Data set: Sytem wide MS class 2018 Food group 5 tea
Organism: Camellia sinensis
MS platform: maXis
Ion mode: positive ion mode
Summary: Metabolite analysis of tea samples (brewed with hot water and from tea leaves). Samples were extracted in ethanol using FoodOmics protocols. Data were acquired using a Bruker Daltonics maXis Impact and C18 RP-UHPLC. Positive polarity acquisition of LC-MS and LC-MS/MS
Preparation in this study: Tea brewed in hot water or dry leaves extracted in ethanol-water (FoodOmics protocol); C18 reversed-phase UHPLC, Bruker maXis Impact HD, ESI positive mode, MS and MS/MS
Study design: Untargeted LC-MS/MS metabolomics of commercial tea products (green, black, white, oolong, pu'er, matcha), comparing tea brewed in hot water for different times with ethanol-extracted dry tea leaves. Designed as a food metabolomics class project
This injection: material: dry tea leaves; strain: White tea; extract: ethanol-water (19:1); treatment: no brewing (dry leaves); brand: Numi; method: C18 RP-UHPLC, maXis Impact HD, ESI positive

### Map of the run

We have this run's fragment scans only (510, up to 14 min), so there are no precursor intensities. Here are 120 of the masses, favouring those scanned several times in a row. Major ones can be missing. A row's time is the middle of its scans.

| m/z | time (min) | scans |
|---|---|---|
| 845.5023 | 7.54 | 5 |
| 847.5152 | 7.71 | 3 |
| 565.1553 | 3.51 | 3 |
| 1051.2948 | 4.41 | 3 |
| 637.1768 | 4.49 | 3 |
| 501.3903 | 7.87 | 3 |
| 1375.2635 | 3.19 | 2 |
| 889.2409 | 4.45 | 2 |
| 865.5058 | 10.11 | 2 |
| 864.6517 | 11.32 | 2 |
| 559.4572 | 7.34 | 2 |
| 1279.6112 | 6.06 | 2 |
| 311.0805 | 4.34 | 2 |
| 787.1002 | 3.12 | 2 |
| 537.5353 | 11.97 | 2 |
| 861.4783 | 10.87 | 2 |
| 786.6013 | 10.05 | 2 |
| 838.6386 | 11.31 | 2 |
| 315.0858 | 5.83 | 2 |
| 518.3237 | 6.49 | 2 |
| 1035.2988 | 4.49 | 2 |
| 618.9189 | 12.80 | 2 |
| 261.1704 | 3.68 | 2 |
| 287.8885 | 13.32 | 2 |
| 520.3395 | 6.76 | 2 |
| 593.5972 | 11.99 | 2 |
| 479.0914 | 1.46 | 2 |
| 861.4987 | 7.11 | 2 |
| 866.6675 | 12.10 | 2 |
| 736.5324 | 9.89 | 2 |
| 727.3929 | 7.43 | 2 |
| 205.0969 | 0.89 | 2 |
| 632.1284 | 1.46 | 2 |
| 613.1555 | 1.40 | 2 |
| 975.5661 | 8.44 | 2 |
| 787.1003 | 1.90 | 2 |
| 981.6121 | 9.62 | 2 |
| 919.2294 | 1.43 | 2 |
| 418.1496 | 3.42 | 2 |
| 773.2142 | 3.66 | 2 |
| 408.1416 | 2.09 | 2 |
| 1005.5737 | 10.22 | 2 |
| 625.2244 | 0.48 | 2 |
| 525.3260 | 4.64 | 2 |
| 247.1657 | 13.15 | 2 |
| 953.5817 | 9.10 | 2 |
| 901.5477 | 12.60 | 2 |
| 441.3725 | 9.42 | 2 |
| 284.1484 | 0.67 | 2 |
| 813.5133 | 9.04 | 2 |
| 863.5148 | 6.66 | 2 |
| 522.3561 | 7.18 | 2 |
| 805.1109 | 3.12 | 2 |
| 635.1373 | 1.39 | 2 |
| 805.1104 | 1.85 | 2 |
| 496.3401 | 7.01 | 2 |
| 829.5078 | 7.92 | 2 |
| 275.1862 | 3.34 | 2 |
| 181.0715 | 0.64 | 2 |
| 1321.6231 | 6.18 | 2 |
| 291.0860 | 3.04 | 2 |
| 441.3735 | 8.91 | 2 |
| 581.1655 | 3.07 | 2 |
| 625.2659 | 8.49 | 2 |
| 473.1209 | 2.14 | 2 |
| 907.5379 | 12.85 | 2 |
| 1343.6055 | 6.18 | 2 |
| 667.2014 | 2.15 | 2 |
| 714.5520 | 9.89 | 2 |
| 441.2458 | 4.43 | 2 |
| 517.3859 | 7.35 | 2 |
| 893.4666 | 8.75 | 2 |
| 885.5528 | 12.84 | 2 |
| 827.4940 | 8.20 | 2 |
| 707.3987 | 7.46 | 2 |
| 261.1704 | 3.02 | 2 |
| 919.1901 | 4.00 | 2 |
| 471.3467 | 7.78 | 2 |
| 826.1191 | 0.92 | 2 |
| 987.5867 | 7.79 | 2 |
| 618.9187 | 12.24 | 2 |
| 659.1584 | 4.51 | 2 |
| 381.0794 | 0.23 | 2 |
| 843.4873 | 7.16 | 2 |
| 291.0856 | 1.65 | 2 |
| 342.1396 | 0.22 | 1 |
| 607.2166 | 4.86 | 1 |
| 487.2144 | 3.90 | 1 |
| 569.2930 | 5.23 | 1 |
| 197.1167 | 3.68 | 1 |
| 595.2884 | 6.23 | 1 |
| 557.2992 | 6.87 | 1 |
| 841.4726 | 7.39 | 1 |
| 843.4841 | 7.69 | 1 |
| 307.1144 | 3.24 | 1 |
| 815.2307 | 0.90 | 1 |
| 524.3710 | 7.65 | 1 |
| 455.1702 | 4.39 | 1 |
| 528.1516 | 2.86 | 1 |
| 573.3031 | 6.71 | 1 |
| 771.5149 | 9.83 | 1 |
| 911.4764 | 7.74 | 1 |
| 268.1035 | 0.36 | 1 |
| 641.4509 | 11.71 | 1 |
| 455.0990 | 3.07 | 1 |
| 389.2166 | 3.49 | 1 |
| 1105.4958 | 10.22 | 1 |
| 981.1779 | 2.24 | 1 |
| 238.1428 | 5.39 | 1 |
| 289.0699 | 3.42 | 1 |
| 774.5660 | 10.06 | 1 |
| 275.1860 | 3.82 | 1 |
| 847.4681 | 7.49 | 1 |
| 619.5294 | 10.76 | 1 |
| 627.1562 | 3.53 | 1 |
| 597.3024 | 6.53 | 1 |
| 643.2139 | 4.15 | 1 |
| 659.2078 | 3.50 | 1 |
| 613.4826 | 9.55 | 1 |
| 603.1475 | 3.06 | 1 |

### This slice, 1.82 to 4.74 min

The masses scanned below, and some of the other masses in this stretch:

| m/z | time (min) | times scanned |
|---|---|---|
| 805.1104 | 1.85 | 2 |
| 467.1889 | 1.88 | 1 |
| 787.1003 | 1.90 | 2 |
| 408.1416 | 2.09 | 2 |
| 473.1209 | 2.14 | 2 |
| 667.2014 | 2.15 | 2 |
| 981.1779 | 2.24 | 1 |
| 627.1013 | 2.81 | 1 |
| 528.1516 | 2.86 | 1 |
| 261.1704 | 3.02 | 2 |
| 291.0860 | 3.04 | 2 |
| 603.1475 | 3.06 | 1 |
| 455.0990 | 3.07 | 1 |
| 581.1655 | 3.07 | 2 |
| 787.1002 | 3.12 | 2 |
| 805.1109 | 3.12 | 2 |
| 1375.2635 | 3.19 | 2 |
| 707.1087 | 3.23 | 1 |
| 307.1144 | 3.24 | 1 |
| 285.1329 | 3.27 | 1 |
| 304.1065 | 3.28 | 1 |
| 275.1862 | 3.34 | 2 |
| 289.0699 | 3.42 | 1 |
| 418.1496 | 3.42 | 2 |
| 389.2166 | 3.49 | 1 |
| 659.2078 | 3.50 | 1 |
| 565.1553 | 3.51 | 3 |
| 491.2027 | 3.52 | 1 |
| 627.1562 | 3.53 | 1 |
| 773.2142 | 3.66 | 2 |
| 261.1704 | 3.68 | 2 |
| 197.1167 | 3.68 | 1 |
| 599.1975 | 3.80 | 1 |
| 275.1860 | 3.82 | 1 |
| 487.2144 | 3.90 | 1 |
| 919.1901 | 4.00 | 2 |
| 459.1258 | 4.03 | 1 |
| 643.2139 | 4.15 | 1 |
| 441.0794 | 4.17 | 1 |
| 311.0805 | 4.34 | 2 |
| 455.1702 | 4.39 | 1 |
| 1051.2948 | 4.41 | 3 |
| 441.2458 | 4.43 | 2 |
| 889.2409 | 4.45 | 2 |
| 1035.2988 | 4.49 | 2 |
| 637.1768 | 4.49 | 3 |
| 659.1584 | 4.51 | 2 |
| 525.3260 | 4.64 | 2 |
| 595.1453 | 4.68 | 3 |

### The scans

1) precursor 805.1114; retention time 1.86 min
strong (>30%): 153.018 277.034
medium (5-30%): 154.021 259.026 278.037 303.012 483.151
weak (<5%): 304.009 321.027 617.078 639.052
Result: Likely formula C34H28O23 ([M+H]+, ion C34H29O23+). Likely class: Tannins.
Peaks: 153.018 = C7H5O4+ | 277.034 = C13H9O7+

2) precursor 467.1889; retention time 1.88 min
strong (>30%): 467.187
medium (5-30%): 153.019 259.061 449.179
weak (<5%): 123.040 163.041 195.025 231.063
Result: Tentative composition C21H32NaO10+.
Peaks: 153.019 = C7H5O4+ | 195.025 = C7H8NaO5+ | 449.179 = C21H30NaO9+ loss of H2O | 467.187 = C21H32NaO10+ precursor

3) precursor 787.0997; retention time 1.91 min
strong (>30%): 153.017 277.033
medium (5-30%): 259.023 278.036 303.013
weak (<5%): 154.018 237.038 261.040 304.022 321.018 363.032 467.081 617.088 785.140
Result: Likely formula C34H26O22 ([M+H]+, ion C34H27O22+). Likely class: Tannins.
Candidates for C34H26O22 [M+H]+, with the chance of each: Tellimagrandin I, O=C(OC1C(O)OC2COC(=O)c3cc(O)c(O)c(O)c3-c3c(cc(O)c(O)c3O)C(=O)OC2C1OC(=O)c1cc(O)c(O)c(O)c1)c1cc(O)c(O)c(O)c1 0.11 | O=C(OCC1OC(OC(=O)c2cc(O)c(O)c(O)c2)C(O)C2OC(=O)c3cc(O)c(O)c(O)c3-c3c(cc(O)c(O)c3O)C(=O)OC12)c1cc(O)c(O)c(O)c1 0.04 | something else 0.85
Peaks: 153.017 = C7H5O4+ | 259.023 = C13H7O6+ | 277.033 = C13H9O7+

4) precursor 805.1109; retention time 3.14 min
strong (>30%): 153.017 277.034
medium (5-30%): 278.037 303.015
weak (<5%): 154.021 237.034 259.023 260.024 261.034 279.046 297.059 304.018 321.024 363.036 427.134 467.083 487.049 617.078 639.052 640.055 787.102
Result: Tentative composition C34H29O23+. Likely class: Tannins.
Peaks: 153.017 = C7H5O4+ | 277.034 = C13H9O7+ | 297.059 = C13H13O8+

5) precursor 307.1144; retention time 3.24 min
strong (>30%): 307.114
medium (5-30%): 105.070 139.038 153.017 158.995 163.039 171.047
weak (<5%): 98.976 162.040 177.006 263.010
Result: Likely formula C14H20O6 ([M+Na]+, ion C14H20NaO6+).
Candidates for C14H20O6 [M+Na]+, with the chance of each: Phenylethyl 2-Glucoside, OCC1OC(OCCc2ccccc2)C(O)C(O)C1O 0.21 | 2-(hydroxymethyl)-6-[(1R)-1-phenylethoxy]oxane-3,4,5-triol, CC(OC1OC(CO)C(O)C(O)C1O)c1ccccc1 0.06 | something else 0.73
Peaks: 105.070 = C8H9+ | 139.038 = C7H7O3+ | 153.017 = C7H5O4+ | 163.039 = C9H7O3+ | 307.114 = C14H20NaO6+ precursor

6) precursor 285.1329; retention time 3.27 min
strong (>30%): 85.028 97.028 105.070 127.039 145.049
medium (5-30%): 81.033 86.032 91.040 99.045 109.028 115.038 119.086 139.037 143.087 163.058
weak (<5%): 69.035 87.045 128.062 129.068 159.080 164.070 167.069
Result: Comes out with scan 5, and the two masses fit one molecule, C14H20O6, as [M+Na]+ there and [M+H]+ here. Formula C14H20O6, ion [M+H]+. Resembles Phenylethyl 2-Glucoside (OCC1OC(OCCc2ccccc2)C(O)C(O)C1O) but not peak for peak; possibly an isomer. (Organooxygen compounds).
Peaks: 81.033 = C5H5O+ | 85.028 = C4H5O2+ | 97.028 = C5H5O2+ | 105.070 = C8H9+ | 109.028 = C6H5O2+ | 115.038 = C5H7O3+ | 119.086 = C9H11+ | 127.039 = C6H7O3+ | 129.068 = C10H9+ | 145.049 = C6H9O4+

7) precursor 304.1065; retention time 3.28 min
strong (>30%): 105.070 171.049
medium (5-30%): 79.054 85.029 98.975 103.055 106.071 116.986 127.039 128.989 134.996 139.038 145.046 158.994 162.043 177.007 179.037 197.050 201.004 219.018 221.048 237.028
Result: Likely calcium adduct ion: CaC11H22NO6+.

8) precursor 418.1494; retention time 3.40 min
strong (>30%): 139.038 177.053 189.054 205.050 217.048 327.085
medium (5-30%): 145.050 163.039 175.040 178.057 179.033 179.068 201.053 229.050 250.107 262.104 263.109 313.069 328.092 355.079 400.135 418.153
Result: [M+H]+ of C21H23NO8; best candidate, uncertain: CCN1C(=O)CCC1c1c(O)cc(O)c2c1OC(c1cc(O)c(O)c(O)c1)C(O)C2. Likely class: Flavonoids.
Candidates for C21H23NO8 [M+H]+, with the chance of each: CCN1C(=O)CCC1c1c(O)cc(O)c2c1OC(c1cc(O)c(O)c(O)c1)C(O)C2 0.67 | something else 0.33
Peaks: 139.038 = C7H7O3+ | 145.050 = C6H9O4+ | 163.039 = C9H7O3+ | 177.053 = C10H9O3+ | 179.033 = C9H7O4+ | 189.054 = C11H9O3+ | 201.053 = C12H9O3+ | 205.050 = C11H9O4+ | 217.048 = C12H9O4+ | 229.050 = C13H9O4+ | 250.107 = C13H16NO4+ | 313.069 = C17H13O6+ | 327.085 = C18H15O6+ loss of C3H9NO2 | 355.079 = C19H15O7+ | 400.135 = C21H22NO7+ loss of H2O | 418.153 = C21H24NO8+ precursor

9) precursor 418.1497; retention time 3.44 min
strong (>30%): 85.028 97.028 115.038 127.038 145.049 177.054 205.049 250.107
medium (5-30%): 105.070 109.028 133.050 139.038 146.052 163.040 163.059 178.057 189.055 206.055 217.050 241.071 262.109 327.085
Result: [M+H]+ of C21H23NO8; best candidate, uncertain: CCN1C(=O)CCC1c1c(O)cc(O)c2c1OC(c1cc(O)c(O)c(O)c1)C(O)C2. Likely class: Flavonoids.
Candidates for C21H23NO8 [M+H]+, with the chance of each: CCN1C(=O)CCC1c1c(O)cc(O)c2c1OC(c1cc(O)c(O)c(O)c1)C(O)C2 0.50 | something else 0.50
Peaks: 85.028 = C4H5O2+ | 97.028 = C5H5O2+ | 105.070 = C8H9+ | 109.028 = C6H5O2+ | 115.038 = C5H7O3+ | 127.038 = C6H7O3+ | 133.050 = C5H9O4+ | 139.038 = C7H7O3+ | 145.049 = C6H9O4+ | 163.040 = C9H7O3+ | 163.059 = C6H11O5+ | 177.054 = C10H9O3+ | 189.055 = C11H9O3+ | 205.049 = C11H9O4+ | 217.050 = C12H9O4+ | 241.071 = C11H13O6+ | 250.107 = C13H16NO4+ | 327.085 = C18H15O6+ loss of C3H9NO2

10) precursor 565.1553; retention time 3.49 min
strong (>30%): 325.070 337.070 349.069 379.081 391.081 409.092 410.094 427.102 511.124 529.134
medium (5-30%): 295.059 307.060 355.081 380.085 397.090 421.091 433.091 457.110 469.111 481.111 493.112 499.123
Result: The ion is C26H29O14+. Likely class: Flavonoids.
Peaks: 295.059 = C17H11O5+ | 307.060 = C18H11O5+ | 325.070 = C18H13O6+ | 337.070 = C19H13O6+ | 355.081 = C19H15O7+ | 397.090 = C21H17O8+ | 421.091 = C23H17O8+ | 427.102 = C22H19O9+ | 433.091 = C24H17O8+ | 457.110 = C23H21O10+ | 469.111 = C24H21O10+ | 481.111 = C25H21O10+ | 493.112 = C26H21O10+ | 499.123 = C25H23O11+ | 511.124 = C26H23O11+ loss of 3 H2O | 529.134 = C26H25O12+ loss of 2 H2O

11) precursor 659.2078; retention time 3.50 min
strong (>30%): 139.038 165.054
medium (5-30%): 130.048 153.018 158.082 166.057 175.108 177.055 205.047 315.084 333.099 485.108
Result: Tentative composition C31H35N2O14+.
Peaks: 139.038 = C7H7O3+ | 153.018 = C7H5O4+ | 158.082 = C7H12NO3+ | 165.054 = C9H9O3+ | 175.108 = C7H15N2O3+ | 177.055 = C10H9O3+ | 205.047 = C11H9O4+ | 315.084 = C17H15O6+ | 485.108 = C24H21O11+

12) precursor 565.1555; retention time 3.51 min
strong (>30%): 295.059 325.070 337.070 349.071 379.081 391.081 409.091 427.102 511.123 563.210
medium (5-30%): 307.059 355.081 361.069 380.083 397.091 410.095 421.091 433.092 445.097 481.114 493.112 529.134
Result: The ion is C26H29O14+. Likely class: Flavonoids.
Peaks: 295.059 = C17H11O5+ | 307.059 = C18H11O5+ | 325.070 = C18H13O6+ | 337.070 = C19H13O6+ | 355.081 = C19H15O7+ | 397.091 = C21H17O8+ | 421.091 = C23H17O8+ | 427.102 = C22H19O9+ | 433.092 = C24H17O8+ | 445.097 = C18H21O13+ | 481.114 = C25H21O10+ | 493.112 = C26H21O10+ | 511.123 = C26H23O11+ loss of 3 H2O | 529.134 = C26H25O12+ loss of 2 H2O

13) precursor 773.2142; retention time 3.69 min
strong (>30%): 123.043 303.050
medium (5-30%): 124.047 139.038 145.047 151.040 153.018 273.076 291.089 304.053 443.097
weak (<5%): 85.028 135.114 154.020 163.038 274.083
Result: Likely formula C33H40O21 ([M+H]+, ion C33H41O21+). Another ion of the same compound would help confirm this.
Peaks: 85.028 = C4H5O2+ | 123.043 = C7H7O2+ | 139.038 = C7H7O3+ | 153.018 = C7H5O4+ | 273.076 = C15H13O5+ | 303.050 = C15H11O7+ | 443.097 = C22H19O10+

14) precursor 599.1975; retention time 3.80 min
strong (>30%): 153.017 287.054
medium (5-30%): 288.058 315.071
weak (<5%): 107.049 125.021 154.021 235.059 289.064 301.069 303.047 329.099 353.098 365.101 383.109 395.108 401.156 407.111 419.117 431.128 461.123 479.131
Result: [M+H]+ of C27H34O15; best candidate, uncertain: Phloretin + C-Hex, C-Hex, O=C(CCc1ccc(O)cc1)c1c(O)c(C2OC(CO)C(O)C(O)C2O)c(O)c(C2OC(CO)C(O)C(O)C2O)c1O. This scan alone may not settle the call.
Candidates for C27H34O15 [M+H]+, with the chance of each: Phloretin + C-Hex, C-Hex, O=C(CCc1ccc(O)cc1)c1c(O)c(C2OC(CO)C(O)C(O)C2O)c(O)c(C2OC(CO)C(O)C(O)C2O)c1O 0.68 | O=C(CCc1cc(C2OC(CO)C(O)C(O)C2O)c(O)c(C2OC(CO)C(O)C(O)C2O)c1)c1c(O)cc(O)cc1O 0.03 | something else 0.29
Peaks: 153.017 = C7H5O4+ | 287.054 = C15H11O6+ | 315.071 = C13H15O9+

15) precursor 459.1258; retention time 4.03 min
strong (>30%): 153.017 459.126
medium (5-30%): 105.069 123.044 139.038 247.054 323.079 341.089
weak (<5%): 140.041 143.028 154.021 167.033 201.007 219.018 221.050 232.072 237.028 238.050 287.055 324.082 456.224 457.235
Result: Tentative composition C21H24NaO10+.
Candidates for C21H24O10 [M+Na]+, with the chance of each: Phenethyl 6-galloylglucoside, O=C(OCC1OC(OCCc2ccccc2)C(O)C(O)C1O)c1cc(O)c(O)c(O)c1 0.09 | epicatechin-3-O-rhamnoside, CC1OC(OC2Cc3c(O)cc(O)cc3OC2c2ccc(O)c(O)c2)C(O)C(O)C1O 0.04 | something else 0.87
Peaks: 105.069 = C8H9+ | 123.044 = C7H7O2+ | 139.038 = C7H7O3+ | 153.017 = C7H5O4+ | 167.033 = C8H7O4+ | 287.055 = C15H11O6+ | 459.126 = C21H24NaO10+ precursor

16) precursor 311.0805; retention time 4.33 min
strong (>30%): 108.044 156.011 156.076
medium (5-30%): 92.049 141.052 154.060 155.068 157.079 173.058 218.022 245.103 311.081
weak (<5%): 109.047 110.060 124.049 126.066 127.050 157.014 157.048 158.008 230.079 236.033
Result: Likely Sulfadimethoxine, COc1cc(NS(=O)(=O)c2ccc(N)cc2)nc(OC)n1 (C12H14N4O4S, [M+H]+). Likely class: Benzene and substituted derivatives.
Candidates for C12H14N4O4S [M+H]+, with the chance of each: Sulfadimethoxine, COc1cc(NS(=O)(=O)c2ccc(N)cc2)nc(OC)n1 0.79 | sulphamoprine, COc1cc(OC)nc(NS(=O)(=O)c2ccc(N)cc2)n1 0.09 | Sulfadoxine, COc1ncnc(NS(=O)(=O)c2ccc(N)cc2)c1OC 0.05 | something else 0.07
Peaks: 92.049 = C6H6N+ (*c1ccc(N)cc1) | 108.044 = C6H6NO+ | 154.060 = C6H8N3O2+ (*Nc1cc(OC)nc(OC)n1) | 156.011 = C6H6NO2S+ (*S(=O)(=O)c1ccc(N)cc1) | 156.076 = C6H10N3O2+ (*Nc1cc(OC)nc(OC)n1) | 218.022 = C6H8N3O4S+ (*S(=O)(=O)Nc1cc(OC)nc(OC)n1) | 245.103 = C12H13N4O2+ loss of H2O2S | 311.081 = C12H15N4O4S+ precursor

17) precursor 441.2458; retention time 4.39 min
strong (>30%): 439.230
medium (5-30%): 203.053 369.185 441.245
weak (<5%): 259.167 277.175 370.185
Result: Likely formula C21H38O8 ([M+Na]+, ion C21H38NaO8+).

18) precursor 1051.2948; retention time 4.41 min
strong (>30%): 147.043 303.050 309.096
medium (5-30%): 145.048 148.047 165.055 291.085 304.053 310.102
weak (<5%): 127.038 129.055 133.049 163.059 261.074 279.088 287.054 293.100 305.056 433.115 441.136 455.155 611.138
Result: Likely formula C47H54O27 ([M+H]+, ion C47H55O27+). Likely class: Flavonoids.
Candidates for C47H54O27 [M+H]+, with the chance of each: Camelliquercetiside A, CC1OC(OCC2OC(Oc3c(-c4ccc(O)c(O)c4)oc4cc(O)cc(O)c4c3=O)C(OC(=O)C=Cc3ccc(O)cc3)C(OC3OCC(O)C(O)C3O)C2O)C(O)C(OC2OC(CO)C(O)C(O)C2O)C1O 0.11 | something else 0.89
Peaks: 127.038 = C6H7O3+ | 145.048 = C6H9O4+ | 147.043 = C9H7O2+ | 165.055 = C9H9O3+ | 291.085 = C15H15O6+ | 303.050 = C15H11O7+ | 309.096 = C15H17O7+

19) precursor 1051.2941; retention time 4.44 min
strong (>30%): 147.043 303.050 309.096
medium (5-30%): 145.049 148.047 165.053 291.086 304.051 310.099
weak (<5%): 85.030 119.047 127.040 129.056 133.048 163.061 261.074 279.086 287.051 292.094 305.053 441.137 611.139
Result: Likely formula C47H54O27 ([M+H]+, ion C47H55O27+). Likely class: Flavonoids.
Candidates for C47H54O27 [M+H]+, with the chance of each: Camelliquercetiside A, CC1OC(OCC2OC(Oc3c(-c4ccc(O)c(O)c4)oc4cc(O)cc(O)c4c3=O)C(OC(=O)C=Cc3ccc(O)cc3)C(OC3OCC(O)C(O)C3O)C2O)C(O)C(OC2OC(CO)C(O)C(O)C2O)C1O 0.11 | something else 0.89
Peaks: 145.049 = C6H9O4+ | 147.043 = C9H7O2+ | 165.053 = C9H9O3+ | 291.086 = C15H15O6+ | 303.050 = C15H11O7+ | 309.096 = C15H17O7+

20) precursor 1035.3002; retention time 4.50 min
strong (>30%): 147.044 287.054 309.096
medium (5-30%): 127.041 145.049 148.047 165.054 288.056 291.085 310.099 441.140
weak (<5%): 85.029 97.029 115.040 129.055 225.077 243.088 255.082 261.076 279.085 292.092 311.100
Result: Tentatively CC1OC(OCC2OC(Oc3c(-c4ccc(O)cc4)oc4cc(O)cc(O)c4c3=O)C(OC(=O)C=Cc3ccc(O)cc3)C(OC3OCC(O)C(O)C3O)C2O)C(O)C(OC2OC(CO)C(O)C(O)C2O)C1O or a related isomer (C47H54O26, [M+H]+). Likely class: Flavonoids.
Candidates for C47H54O26 [M+H]+, with the chance of each: CC1OC(OCC2OC(Oc3c(-c4ccc(O)cc4)oc4cc(O)cc(O)c4c3=O)C(OC(=O)C=Cc3ccc(O)cc3)C(OC3OCC(O)C(O)C3O)C2O)C(O)C(OC2OC(CO)C(O)C(O)C2O)C1O 0.40 | CC1OC(OCC2OC(Oc3c(-c4ccc(O)cc4)oc4cc(O)cc(O)c4c3=O)C(OC(=O)C=Cc3ccc(O)cc3)C(OC3OC(CO)C(O)C(O)C3O)C2O)C(O)C(OC2OCC(O)C(O)C2O)C1O (in silico) 0.04 | something else 0.56
Peaks: 85.029 = C4H5O2+ | 145.049 = C6H9O4+ | 147.044 = C9H7O2+ | 165.054 = C9H9O3+ | 279.085 = C14H15O6+ | 287.054 = C15H11O6+ | 291.085 = C15H15O6+ | 309.096 = C15H17O7+ | 441.140 = C20H25O11+

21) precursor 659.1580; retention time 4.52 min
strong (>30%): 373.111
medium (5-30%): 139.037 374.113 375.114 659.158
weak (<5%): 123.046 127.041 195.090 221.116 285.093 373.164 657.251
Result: Tentatively CC(=O)OC1C(O)C(CO)OC(Oc2c(-c3ccc(O)cc3)oc3cc(O)cc(O)c3c2=O)C1OC1OC(C)C(O)C(O)C1O or a related isomer (C29H32O16, [M+Na]+). Likely class: Flavonoids.
Peaks: 139.037 = C5H8NaO3+ | 659.158 = C29H32NaO16+ precursor

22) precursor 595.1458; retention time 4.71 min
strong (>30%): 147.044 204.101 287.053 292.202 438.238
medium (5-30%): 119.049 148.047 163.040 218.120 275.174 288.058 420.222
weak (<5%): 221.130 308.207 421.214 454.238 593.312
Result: The ion is C30H27O13+. Much of the strong signal is not assigned to this ion.

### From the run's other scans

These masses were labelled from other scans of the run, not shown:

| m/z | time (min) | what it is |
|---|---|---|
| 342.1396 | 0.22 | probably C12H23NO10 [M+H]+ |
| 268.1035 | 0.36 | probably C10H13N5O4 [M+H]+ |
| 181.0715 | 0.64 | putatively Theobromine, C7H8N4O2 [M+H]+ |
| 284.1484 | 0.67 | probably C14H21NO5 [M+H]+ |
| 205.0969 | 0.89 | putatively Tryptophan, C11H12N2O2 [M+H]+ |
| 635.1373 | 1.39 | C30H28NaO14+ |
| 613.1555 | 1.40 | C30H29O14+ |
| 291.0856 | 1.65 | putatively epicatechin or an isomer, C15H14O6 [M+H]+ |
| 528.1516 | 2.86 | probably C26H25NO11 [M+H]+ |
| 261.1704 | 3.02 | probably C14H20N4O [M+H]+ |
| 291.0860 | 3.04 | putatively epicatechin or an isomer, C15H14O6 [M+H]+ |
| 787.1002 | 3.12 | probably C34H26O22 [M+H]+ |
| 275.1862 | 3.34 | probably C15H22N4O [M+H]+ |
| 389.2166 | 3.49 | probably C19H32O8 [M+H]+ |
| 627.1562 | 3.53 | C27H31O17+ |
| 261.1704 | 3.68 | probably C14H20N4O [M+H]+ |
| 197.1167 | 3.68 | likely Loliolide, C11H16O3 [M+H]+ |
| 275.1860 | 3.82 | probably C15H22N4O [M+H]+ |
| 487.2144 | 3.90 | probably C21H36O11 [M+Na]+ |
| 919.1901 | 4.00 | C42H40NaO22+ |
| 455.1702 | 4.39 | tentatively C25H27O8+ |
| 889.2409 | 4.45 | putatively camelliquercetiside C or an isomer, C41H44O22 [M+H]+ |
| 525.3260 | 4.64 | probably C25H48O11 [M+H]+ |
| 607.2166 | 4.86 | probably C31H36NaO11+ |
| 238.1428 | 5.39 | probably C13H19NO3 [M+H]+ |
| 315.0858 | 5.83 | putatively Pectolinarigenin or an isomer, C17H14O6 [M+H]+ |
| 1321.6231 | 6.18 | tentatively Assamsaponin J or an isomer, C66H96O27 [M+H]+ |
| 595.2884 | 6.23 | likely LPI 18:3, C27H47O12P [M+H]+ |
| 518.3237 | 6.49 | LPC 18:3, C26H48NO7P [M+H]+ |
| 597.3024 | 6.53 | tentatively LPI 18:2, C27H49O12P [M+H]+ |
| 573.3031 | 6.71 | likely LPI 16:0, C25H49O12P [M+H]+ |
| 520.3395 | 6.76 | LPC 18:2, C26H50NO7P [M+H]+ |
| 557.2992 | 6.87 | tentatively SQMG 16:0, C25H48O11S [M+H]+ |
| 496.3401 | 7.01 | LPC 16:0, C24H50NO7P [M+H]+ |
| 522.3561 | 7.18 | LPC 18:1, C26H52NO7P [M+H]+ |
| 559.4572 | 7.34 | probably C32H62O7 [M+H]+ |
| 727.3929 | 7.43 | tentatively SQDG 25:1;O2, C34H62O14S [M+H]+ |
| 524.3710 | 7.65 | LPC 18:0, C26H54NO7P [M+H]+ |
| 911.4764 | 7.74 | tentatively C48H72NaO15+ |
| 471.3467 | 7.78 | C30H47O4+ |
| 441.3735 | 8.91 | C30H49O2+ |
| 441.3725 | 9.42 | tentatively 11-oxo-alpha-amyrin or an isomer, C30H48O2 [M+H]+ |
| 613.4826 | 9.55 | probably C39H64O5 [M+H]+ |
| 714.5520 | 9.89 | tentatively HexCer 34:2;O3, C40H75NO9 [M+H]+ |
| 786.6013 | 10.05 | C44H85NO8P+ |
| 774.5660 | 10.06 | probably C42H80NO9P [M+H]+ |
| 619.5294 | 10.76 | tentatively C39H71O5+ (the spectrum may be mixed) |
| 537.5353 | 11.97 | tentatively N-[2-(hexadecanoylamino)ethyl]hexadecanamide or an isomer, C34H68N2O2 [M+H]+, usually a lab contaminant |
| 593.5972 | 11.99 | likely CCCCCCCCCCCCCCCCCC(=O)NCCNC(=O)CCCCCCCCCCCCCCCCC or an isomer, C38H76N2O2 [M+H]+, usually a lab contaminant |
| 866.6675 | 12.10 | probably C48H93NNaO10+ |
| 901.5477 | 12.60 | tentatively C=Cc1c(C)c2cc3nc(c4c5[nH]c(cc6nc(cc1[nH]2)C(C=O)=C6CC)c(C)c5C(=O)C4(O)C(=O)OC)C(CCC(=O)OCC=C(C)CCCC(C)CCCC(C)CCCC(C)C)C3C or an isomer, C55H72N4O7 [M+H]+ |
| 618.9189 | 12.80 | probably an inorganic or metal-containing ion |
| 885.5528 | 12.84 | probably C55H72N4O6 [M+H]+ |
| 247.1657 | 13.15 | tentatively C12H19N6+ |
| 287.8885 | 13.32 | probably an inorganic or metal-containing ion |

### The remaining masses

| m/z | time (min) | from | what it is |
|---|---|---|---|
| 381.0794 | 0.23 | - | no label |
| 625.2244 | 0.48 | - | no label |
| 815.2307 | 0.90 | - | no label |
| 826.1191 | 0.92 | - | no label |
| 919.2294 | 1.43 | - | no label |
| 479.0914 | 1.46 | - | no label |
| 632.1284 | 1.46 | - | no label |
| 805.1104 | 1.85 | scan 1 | probably C34H28O23 [M+H]+ |
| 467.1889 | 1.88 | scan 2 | tentatively C21H32NaO10+ |
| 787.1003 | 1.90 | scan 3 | probably C34H26O22 [M+H]+ |
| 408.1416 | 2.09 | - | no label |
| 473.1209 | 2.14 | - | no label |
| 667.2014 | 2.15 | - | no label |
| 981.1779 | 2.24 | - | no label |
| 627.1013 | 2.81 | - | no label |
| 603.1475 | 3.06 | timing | probably [2M+Na]+ of the molecule that gives 291.0860 (putatively epicatechin or an isomer) |
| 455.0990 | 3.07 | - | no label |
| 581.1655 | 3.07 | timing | probably [2M+H]+ of the molecule that gives 291.0860 (putatively epicatechin or an isomer) |
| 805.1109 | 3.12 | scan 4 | tentatively C34H29O23+ |
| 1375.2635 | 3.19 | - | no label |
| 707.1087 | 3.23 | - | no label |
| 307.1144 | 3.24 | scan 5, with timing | probably [M+Na]+ of the molecule that gives 285.1329 (tentatively Phenylethyl 2-Glucoside or an isomer) |
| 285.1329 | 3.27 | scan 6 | tentatively Phenylethyl 2-Glucoside or an isomer, C14H20O6 [M+H]+ |
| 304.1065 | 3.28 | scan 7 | probably a calcium adduct ion |
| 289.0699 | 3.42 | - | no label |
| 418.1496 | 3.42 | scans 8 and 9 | tentatively CCN1C(=O)CCC1c1c(O)cc(O)c2c1OC(c1cc(O)c(O)c(O)c1)C(O)C2, C21H23NO8 [M+H]+ |
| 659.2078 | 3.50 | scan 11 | tentatively C31H35N2O14+ |
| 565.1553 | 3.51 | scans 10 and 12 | C26H29O14+ |
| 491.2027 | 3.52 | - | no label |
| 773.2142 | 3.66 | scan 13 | probably C33H40O21 [M+H]+ |
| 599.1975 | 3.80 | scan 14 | tentatively Phloretin + C-Hex, C-Hex, C27H34O15 [M+H]+ |
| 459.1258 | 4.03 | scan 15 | tentatively C21H24NaO10+ |
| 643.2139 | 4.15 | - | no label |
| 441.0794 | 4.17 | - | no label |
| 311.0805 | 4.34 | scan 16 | likely Sulfadimethoxine, C12H14N4O4S [M+H]+, often an added standard |
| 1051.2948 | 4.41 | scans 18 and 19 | probably C47H54O27 [M+H]+ |
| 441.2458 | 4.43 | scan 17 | probably C21H38O8 [M+Na]+ |
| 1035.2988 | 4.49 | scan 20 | tentatively CC1OC(OCC2OC(Oc3c(-c4ccc(O)cc4)oc4cc(O)cc(O)c4c3=O)C(OC(=O)C=Cc3ccc(O)cc3)C(OC3OCC(O)C(O)C3O)C2O)C(O)C(OC2OC(CO)C(O)C(O)C2O)C1O or an isomer, C47H54O26 [M+H]+ |
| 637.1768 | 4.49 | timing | probably [M+H]+ of the molecule that gives 659.1584 (C29H32O16) |
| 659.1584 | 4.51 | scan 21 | tentatively CC(=O)OC1C(O)C(CO)OC(Oc2c(-c3ccc(O)cc3)oc3cc(O)cc(O)c3c2=O)C1OC1OC(C)C(O)C(O)C1O or an isomer, C29H32O16 [M+Na]+ |
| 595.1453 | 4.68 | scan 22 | probably C30H27O13+ (the spectrum may be mixed) |
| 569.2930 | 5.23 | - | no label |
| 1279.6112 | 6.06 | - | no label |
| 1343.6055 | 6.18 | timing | probably [M+Na]+ of the molecule that gives 1321.6231 (tentatively Assamsaponin J or an isomer) |
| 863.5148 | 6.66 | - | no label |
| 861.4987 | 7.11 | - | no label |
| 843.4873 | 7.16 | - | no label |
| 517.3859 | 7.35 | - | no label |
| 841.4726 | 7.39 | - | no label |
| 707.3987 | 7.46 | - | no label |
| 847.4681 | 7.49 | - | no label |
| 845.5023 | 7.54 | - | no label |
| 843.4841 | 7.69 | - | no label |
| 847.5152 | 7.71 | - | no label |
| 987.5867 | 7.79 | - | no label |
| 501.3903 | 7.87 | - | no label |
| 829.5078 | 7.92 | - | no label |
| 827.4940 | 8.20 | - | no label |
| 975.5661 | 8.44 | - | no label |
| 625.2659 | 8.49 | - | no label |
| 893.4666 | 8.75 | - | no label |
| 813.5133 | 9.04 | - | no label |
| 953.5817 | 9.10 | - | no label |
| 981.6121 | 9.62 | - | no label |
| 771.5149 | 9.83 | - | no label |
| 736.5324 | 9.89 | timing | probably [M+Na]+ of the molecule that gives 714.5520 (tentatively HexCer 34:2;O3) |
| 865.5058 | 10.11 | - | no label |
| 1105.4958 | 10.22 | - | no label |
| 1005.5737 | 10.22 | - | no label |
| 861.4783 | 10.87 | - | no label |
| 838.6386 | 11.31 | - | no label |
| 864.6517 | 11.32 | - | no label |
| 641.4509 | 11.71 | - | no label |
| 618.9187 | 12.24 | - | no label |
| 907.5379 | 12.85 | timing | probably [M+Na]+ of the molecule that gives 885.5528 (C55H72N4O6) |

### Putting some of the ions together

- At 3.04 min, 3 masses probably come from one molecule, putatively epicatechin or an isomer (C15H14O6): 291.0860 [M+H]+, 581.1655 [2M+H]+ and 603.1475 [2M+Na]+.
- At 3.27 min, 2 masses probably come from one molecule, tentatively Phenylethyl 2-Glucoside or an isomer (C14H20O6): 285.1329 [M+H]+ and 307.1144 [M+Na]+.
- At 4.51 min, 2 masses probably come from one molecule, tentatively CC(=O)OC1C(O)C(CO)OC(Oc2c(-c3ccc(O)cc3)oc3cc(O)cc(O)c3c2=O)C1OC1OC(C)C(O)C(O)C1O or an isomer (C29H32O16): 659.1584 [M+Na]+ and 637.1768 [M+H]+.
- At 6.18 min, 2 masses probably come from one molecule, tentatively Assamsaponin J or an isomer (C66H96O27): 1321.6231 [M+H]+ and 1343.6055 [M+Na]+.
- At 9.89 min, 2 masses probably come from one molecule, tentatively HexCer 34:2;O3 (C40H75NO9): 714.5520 [M+H]+ and 736.5324 [M+Na]+.
- At 12.84 min, 2 masses probably come from one molecule, C55H72N4O6: 885.5528 [M+H]+ and 907.5379 [M+Na]+.